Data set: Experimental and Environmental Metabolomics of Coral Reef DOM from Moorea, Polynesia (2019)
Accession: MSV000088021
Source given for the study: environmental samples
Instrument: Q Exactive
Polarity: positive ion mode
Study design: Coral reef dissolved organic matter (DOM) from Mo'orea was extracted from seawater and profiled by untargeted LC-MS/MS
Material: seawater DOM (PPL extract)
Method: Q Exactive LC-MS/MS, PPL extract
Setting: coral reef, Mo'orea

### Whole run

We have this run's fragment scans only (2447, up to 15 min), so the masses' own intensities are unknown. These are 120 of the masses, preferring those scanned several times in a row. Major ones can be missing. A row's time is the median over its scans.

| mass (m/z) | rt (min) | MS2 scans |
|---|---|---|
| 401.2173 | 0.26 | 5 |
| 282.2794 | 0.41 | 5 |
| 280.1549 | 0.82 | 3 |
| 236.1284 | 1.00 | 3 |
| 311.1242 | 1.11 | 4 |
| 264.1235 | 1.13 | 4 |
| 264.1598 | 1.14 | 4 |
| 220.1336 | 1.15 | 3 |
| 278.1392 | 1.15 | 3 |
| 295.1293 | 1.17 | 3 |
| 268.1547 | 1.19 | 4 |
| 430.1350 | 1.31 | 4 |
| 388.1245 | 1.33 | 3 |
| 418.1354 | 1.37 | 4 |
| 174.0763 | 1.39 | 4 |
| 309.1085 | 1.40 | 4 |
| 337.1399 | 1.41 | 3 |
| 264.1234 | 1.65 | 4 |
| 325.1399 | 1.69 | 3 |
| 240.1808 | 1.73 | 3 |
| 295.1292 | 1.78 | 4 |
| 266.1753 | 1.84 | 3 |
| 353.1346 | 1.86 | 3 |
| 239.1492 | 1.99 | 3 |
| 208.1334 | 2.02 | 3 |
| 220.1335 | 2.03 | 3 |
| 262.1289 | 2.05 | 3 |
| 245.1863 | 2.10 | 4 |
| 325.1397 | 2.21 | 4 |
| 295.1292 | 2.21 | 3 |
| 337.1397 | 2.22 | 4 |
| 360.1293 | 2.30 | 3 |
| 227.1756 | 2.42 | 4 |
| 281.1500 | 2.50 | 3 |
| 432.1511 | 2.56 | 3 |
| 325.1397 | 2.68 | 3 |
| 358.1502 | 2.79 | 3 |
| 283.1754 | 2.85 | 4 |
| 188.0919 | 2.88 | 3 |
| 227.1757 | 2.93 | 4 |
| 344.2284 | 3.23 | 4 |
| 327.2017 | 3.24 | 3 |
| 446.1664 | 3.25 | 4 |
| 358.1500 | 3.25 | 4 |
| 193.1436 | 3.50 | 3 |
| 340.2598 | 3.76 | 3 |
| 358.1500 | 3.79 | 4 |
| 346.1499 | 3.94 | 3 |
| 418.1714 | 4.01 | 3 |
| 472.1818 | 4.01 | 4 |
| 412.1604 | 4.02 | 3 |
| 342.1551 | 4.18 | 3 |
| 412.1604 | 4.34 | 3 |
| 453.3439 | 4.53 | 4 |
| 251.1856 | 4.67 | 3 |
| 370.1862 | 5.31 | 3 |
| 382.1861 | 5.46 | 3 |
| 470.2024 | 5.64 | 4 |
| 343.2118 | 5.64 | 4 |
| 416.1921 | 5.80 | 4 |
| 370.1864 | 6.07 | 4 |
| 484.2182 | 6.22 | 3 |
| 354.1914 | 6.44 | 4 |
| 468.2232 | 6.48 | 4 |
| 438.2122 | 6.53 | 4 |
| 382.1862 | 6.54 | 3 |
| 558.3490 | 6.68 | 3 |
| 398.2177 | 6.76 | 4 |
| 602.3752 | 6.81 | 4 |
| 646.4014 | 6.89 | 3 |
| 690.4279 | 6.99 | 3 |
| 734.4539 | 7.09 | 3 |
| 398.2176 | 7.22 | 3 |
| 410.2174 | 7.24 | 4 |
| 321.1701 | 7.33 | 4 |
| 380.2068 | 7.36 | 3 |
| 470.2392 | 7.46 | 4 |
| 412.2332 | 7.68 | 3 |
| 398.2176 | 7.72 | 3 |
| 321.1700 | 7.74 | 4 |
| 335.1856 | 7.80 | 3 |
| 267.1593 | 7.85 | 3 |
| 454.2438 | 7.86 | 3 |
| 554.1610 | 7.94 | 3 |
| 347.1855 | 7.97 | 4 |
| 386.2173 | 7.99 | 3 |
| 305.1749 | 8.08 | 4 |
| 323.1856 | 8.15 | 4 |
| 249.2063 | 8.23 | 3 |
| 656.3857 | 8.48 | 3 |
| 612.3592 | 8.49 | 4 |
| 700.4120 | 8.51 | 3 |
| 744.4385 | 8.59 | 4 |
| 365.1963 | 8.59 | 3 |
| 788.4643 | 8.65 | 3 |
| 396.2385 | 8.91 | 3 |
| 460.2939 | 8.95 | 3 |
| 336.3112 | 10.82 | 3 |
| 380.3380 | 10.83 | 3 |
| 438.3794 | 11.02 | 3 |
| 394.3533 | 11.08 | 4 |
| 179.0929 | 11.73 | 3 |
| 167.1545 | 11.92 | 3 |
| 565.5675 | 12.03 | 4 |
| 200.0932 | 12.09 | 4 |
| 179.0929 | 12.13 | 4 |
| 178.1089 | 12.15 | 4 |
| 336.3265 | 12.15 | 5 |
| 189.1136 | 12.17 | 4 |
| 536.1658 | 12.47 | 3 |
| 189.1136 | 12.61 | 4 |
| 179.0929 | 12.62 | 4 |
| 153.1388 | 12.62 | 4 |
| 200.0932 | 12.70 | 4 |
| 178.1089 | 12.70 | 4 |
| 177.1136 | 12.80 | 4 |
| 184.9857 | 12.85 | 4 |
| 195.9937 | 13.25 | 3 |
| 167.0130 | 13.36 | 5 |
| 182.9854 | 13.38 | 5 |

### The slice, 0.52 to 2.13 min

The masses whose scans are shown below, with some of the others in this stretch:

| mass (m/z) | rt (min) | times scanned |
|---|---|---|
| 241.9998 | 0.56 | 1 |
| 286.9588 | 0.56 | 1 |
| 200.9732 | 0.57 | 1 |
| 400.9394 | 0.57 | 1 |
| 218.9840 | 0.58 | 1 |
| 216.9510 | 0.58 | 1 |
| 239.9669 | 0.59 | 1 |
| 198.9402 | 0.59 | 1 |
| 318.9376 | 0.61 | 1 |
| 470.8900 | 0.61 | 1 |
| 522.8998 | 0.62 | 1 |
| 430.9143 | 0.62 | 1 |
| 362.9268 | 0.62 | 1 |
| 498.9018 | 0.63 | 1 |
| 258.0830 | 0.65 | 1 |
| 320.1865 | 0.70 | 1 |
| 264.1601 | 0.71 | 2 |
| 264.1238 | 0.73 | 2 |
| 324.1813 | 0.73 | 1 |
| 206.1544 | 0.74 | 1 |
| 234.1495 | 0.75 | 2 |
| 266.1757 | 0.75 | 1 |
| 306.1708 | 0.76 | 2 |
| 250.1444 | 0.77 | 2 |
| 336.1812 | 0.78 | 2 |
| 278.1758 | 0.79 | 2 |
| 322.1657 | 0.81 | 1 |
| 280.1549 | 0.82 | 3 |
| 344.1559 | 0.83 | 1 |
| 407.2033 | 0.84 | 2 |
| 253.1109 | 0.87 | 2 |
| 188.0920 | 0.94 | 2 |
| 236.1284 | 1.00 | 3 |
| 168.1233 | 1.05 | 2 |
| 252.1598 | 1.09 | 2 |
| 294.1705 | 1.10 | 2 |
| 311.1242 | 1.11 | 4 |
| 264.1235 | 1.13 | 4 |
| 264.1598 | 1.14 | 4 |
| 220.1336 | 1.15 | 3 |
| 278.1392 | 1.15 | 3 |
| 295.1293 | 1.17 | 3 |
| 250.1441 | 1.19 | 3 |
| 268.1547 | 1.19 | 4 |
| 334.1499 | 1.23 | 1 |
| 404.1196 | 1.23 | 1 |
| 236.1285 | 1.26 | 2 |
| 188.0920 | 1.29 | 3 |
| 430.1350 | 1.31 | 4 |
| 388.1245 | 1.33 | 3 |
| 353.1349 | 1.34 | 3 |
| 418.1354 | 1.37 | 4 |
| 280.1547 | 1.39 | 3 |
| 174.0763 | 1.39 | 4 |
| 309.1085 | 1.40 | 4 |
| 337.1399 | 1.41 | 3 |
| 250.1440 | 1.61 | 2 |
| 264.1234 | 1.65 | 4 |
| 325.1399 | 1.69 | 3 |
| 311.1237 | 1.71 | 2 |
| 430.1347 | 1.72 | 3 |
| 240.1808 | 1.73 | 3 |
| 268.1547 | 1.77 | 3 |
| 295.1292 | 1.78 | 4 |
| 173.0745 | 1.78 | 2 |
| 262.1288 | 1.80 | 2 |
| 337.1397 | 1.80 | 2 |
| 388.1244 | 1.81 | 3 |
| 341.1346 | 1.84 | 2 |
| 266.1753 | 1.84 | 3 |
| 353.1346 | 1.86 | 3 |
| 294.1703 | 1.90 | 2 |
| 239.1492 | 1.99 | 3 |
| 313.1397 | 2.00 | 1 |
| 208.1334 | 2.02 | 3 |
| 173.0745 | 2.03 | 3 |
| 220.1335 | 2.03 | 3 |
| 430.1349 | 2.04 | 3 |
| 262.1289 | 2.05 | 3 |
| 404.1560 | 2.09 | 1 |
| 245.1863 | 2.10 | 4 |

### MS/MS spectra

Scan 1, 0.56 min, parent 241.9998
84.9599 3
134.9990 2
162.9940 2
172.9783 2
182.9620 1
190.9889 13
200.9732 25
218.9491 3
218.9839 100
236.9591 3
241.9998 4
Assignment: Reads as inorganic or metal-containing ion.

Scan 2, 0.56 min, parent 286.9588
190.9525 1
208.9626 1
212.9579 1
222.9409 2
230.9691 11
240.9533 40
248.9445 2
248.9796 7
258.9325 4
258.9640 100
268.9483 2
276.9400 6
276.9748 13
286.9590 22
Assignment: Reads as inorganic or metal-containing ion.

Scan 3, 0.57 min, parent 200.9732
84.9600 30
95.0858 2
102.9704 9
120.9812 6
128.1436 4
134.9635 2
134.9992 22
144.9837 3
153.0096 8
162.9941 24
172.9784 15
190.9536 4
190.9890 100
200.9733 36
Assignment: Probably not a sample metabolite as such: calcium adduct ion, CaC8H3NO3+.

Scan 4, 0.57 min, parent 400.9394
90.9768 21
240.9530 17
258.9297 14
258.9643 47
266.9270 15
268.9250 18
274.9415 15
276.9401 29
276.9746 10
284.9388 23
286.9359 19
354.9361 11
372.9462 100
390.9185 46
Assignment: Reads as inorganic or metal-containing ion.

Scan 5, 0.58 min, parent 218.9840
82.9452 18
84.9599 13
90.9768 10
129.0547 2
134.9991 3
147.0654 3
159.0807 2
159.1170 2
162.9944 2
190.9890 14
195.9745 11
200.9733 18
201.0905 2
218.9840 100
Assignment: Reads as inorganic or metal-containing ion. This scan alone may not settle the call.

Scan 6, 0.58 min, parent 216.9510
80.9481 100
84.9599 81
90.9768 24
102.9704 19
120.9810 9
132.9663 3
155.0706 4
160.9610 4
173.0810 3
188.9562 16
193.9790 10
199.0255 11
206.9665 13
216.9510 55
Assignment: Reads as inorganic or metal-containing ion.

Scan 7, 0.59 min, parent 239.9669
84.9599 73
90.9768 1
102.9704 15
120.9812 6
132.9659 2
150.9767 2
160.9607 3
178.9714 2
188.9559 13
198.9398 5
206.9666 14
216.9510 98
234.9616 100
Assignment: Reads as inorganic or metal-containing ion.

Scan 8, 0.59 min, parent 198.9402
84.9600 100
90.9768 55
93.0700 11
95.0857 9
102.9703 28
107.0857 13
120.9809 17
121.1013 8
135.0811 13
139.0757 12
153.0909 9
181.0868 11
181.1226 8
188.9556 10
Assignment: Probably not a sample metabolite as such: calcium adduct ion, CaCH3O9+.

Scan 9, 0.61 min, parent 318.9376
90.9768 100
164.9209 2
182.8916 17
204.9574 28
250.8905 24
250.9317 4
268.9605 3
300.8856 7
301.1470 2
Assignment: Reads as inorganic or metal-containing ion.

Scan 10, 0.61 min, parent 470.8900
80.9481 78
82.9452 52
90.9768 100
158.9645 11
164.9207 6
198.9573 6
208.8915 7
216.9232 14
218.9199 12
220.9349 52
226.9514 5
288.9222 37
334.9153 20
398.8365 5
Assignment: Reads as inorganic or metal-containing ion.

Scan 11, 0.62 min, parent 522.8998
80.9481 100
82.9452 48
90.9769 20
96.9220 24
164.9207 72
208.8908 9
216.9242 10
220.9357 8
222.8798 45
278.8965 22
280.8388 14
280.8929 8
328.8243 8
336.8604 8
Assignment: Reads as inorganic or metal-containing ion.

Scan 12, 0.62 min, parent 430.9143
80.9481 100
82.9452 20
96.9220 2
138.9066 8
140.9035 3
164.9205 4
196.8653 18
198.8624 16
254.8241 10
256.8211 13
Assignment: Reads as salt cluster ion.

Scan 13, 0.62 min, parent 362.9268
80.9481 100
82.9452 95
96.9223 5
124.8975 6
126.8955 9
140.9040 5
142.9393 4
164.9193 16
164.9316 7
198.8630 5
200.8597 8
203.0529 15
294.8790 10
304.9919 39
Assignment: Reads as salt cluster ion.

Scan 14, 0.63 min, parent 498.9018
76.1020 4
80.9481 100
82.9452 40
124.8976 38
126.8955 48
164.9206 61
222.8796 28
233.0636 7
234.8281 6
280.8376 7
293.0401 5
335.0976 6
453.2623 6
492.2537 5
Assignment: Reads as salt cluster ion.

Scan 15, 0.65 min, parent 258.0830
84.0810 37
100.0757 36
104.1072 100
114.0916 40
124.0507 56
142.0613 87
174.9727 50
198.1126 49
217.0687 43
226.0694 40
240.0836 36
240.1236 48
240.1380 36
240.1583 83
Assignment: Fragments with one fitting formula: 142.0613 C5H8N3O2+, 124.0507 C5H6N3O+, 100.0757 C5H10NO+.

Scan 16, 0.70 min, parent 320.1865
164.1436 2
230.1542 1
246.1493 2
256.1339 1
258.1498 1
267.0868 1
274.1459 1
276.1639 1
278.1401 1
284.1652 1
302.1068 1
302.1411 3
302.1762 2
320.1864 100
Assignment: Tentative composition C18H26NO4+. This scan alone may not settle the call.
Fragment ions: 164.1436 C11H18N+; 230.1542 C15H20NO+; 246.1493 C15H20NO2+; 256.1339 C16H18NO2+; 258.1498 C16H20NO2+; 284.1652 C18H22NO2+; 302.1762 C18H24NO3+; 320.1864 C18H26NO4+ precursor

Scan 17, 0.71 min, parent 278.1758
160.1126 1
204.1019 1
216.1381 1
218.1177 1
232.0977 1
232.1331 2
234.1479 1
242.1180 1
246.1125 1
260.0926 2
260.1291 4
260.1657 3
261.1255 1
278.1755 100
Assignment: Tentative composition C16H24NO3+.
Fragment ions: 160.1126 C11H14N+; 204.1019 C12H14NO2+; 216.1381 C14H18NO+; 218.1177 C13H16NO2+; 232.1331 C14H18NO2+; 260.1657 C16H22NO2+; 278.1755 C16H24NO3+ precursor

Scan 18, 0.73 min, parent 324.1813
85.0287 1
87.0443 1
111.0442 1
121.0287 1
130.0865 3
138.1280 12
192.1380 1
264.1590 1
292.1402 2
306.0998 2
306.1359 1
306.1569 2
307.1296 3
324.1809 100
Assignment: Tentative composition C17H26NO5+. This scan alone may not settle the call.
Chance of each structure: 0.06 Tenulin, CC1CC2OC(=O)C3(C)C2C(OC3(C)O)C2(C)C(=O)C=CC12 as [M+NH4]+; 0.05 17-hydroxylated guignardone A, C=C(CO)C1CCC2(C)OC3=C(CC12)C(=O)C1(O)COC3C1 as [M+NH4]+; 0.04 Alloxydim, C=CCON=C(CCC)C1=C(O)C(C(=O)OC)C(C)(C)CC1=O as [M+H]+; 0.85 none of these
Fragment ions: 85.0287 C4H5O2+; 87.0443 C4H7O2+; 111.0442 C6H7O2+; 121.0287 C7H5O2+; 130.0865 C6H12NO2+; 138.1280 C9H16N+; 192.1380 C12H18NO+; 264.1590 C15H22NO3+; 324.1809 C17H26NO5+ precursor

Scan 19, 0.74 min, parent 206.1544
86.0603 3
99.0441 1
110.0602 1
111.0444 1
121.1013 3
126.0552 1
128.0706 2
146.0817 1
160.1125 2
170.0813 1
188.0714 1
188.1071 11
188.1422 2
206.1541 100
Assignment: Tentative composition C13H20NO+. This scan alone may not settle the call.

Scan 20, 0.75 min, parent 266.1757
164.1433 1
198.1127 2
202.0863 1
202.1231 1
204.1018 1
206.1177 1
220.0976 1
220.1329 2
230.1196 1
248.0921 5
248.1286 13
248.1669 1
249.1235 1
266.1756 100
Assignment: Composition C15H24NO3+; not identified further. This scan alone may not settle the call.

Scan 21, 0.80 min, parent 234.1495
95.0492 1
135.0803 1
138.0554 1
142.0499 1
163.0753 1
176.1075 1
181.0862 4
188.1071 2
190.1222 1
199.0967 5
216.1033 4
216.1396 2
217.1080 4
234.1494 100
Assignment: Tentative composition C14H20NO2+. This scan alone may not settle the call.

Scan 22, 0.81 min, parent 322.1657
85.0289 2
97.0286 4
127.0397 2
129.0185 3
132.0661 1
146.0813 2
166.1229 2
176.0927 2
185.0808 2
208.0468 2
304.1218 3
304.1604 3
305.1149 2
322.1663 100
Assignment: Tentative composition C17H24NO5+.
Fragment ions: 85.0289 C4H5O2+; 97.0286 C5H5O2+; 127.0397 C6H7O3+; 129.0185 C5H5O4+; 132.0661 C5H10NO3+; 146.0813 C6H12NO3+; 166.1229 C10H16NO+; 176.0927 C7H14NO4+; 185.0808 C9H13O4+; 322.1663 C17H24NO5+ precursor

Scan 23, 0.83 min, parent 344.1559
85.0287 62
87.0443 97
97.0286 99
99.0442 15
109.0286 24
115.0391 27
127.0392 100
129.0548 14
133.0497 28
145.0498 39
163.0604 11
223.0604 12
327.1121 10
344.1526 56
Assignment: Fragments with one fitting formula: 163.0604 C6H11O5+, 133.0497 C5H9O4+, 129.0548 C6H9O3+, 127.0392 C6H7O3+, 115.0391 C5H7O3+, 109.0286 C6H5O2+, 99.0442 C5H7O2+, 97.0286 C5H5O2+, 87.0443 C4H7O2+, 85.0287 C4H5O2+.

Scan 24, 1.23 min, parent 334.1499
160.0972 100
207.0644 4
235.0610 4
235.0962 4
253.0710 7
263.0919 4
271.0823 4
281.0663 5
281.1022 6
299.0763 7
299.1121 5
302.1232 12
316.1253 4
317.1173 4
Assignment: Tentative composition C14H24NO8+.
Fragment ions: 160.0972 C7H14NO3+; 235.0610 C12H11O5+; 235.0962 C13H15O4+; 253.0710 C12H13O6+; 263.0919 C14H15O5+; 271.0823 C12H15O7+; 281.1022 C14H17O6+; 299.1121 C14H19O7+; 302.1232 C13H20NO7+

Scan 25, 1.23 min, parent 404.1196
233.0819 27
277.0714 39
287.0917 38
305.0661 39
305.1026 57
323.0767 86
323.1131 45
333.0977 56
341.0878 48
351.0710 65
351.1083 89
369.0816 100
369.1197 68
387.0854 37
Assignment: Ion C16H22NO11+, likely [M+NH4]+ of C16H18O11; structure open.
Fragment ions: 233.0819 C13H13O4+; 277.0714 C14H13O6+; 305.0661 C15H13O7+; 323.0767 C15H15O8+; 341.0878 C15H17O9+; 351.0710 C16H15O9+; 369.0816 C16H17O10+

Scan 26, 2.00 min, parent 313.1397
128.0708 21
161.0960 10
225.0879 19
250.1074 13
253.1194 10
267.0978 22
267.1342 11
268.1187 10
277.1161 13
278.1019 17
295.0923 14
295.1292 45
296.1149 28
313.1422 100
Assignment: Losses from the precursor: H2O to 295.1292, H2O + NH3 to 278.1019, CH2O2 to 267.1342, C2H6O to 267.0978. Fragments with one fitting formula: 128.0708 C6H10NO2+.

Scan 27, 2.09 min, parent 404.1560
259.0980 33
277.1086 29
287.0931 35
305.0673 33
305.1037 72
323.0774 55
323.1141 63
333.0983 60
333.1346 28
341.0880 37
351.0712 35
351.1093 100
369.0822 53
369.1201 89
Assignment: Ion C17H26NO10+, likely [M+NH4]+ of C17H22O10; structure open.

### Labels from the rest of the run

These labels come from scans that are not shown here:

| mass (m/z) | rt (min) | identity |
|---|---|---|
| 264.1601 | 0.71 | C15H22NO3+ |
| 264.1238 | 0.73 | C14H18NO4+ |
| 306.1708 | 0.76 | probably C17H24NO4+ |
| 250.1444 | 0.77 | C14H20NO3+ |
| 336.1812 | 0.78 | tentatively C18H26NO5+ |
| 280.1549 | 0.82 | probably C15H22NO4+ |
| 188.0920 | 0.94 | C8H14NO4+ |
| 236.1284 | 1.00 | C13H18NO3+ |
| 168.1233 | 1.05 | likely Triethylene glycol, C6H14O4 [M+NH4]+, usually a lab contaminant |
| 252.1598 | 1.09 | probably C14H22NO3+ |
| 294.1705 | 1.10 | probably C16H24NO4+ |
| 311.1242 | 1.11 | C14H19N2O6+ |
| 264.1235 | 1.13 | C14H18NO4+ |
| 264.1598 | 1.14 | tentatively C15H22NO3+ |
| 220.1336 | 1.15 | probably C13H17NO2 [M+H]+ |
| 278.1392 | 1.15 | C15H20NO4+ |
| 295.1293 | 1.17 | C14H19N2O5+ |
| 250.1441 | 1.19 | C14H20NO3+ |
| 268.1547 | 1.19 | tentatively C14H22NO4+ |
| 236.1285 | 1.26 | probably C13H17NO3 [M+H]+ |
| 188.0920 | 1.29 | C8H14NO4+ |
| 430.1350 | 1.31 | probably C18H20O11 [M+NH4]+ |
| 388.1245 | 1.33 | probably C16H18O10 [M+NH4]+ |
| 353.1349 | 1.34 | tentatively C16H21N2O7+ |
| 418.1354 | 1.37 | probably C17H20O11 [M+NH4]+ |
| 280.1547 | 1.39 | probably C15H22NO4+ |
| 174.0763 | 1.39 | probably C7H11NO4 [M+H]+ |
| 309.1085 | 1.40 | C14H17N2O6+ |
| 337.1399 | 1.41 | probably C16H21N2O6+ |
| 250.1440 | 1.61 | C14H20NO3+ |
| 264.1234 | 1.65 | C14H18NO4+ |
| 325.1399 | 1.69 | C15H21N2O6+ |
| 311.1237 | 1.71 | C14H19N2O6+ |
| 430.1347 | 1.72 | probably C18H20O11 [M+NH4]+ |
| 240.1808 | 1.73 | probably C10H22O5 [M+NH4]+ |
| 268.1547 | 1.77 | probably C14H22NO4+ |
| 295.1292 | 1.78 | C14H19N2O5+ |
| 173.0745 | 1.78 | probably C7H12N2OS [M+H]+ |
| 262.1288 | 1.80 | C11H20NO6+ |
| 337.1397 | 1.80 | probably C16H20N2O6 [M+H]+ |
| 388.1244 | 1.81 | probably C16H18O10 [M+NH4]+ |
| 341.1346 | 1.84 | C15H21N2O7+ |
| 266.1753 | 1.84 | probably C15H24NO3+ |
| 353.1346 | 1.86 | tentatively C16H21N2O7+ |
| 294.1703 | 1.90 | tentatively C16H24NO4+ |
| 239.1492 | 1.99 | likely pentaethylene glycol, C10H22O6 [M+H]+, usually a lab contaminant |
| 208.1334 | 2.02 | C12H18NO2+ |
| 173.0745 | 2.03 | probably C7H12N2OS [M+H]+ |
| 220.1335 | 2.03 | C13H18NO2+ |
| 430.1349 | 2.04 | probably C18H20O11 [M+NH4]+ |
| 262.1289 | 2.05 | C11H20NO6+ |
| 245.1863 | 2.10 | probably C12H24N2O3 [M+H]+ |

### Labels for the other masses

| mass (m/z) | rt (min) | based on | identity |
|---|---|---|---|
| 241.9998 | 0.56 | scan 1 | probably an inorganic or metal-containing ion |
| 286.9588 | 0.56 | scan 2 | probably an inorganic or metal-containing ion |
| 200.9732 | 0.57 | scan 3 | probably a calcium adduct ion |
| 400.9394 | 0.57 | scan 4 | probably an inorganic or metal-containing ion |
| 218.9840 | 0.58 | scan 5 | probably an inorganic or metal-containing ion |
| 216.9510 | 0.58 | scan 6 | probably an inorganic or metal-containing ion |
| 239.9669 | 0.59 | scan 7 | probably an inorganic or metal-containing ion |
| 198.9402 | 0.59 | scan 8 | probably a calcium adduct ion |
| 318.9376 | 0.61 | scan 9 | probably an inorganic or metal-containing ion |
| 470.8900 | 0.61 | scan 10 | probably an inorganic or metal-containing ion |
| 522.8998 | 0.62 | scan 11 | probably an inorganic or metal-containing ion |
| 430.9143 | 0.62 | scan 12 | probably a salt cluster ion |
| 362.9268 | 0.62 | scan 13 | probably a salt cluster ion |
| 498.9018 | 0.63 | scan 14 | probably a salt cluster ion |
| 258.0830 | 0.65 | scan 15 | unassigned |
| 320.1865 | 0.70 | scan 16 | tentatively C18H26NO4+ |
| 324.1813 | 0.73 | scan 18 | tentatively C17H26NO5+ |
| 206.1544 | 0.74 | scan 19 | tentatively C13H20NO+ |
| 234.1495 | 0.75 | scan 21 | tentatively C14H20NO2+ |
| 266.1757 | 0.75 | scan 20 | probably C15H24NO3+ |
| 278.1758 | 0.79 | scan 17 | tentatively C16H24NO3+ |
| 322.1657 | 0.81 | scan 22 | tentatively C17H24NO5+ |
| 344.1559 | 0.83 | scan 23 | unassigned |
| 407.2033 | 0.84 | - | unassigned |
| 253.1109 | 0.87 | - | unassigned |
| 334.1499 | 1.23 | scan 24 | tentatively C14H24NO8+ |
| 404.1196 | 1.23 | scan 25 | probably C16H18O11 [M+NH4]+ |
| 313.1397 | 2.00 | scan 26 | unassigned |
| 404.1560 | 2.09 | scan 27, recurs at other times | probably C17H22O10 [M+NH4]+ (perhaps background, or a peak's tail) |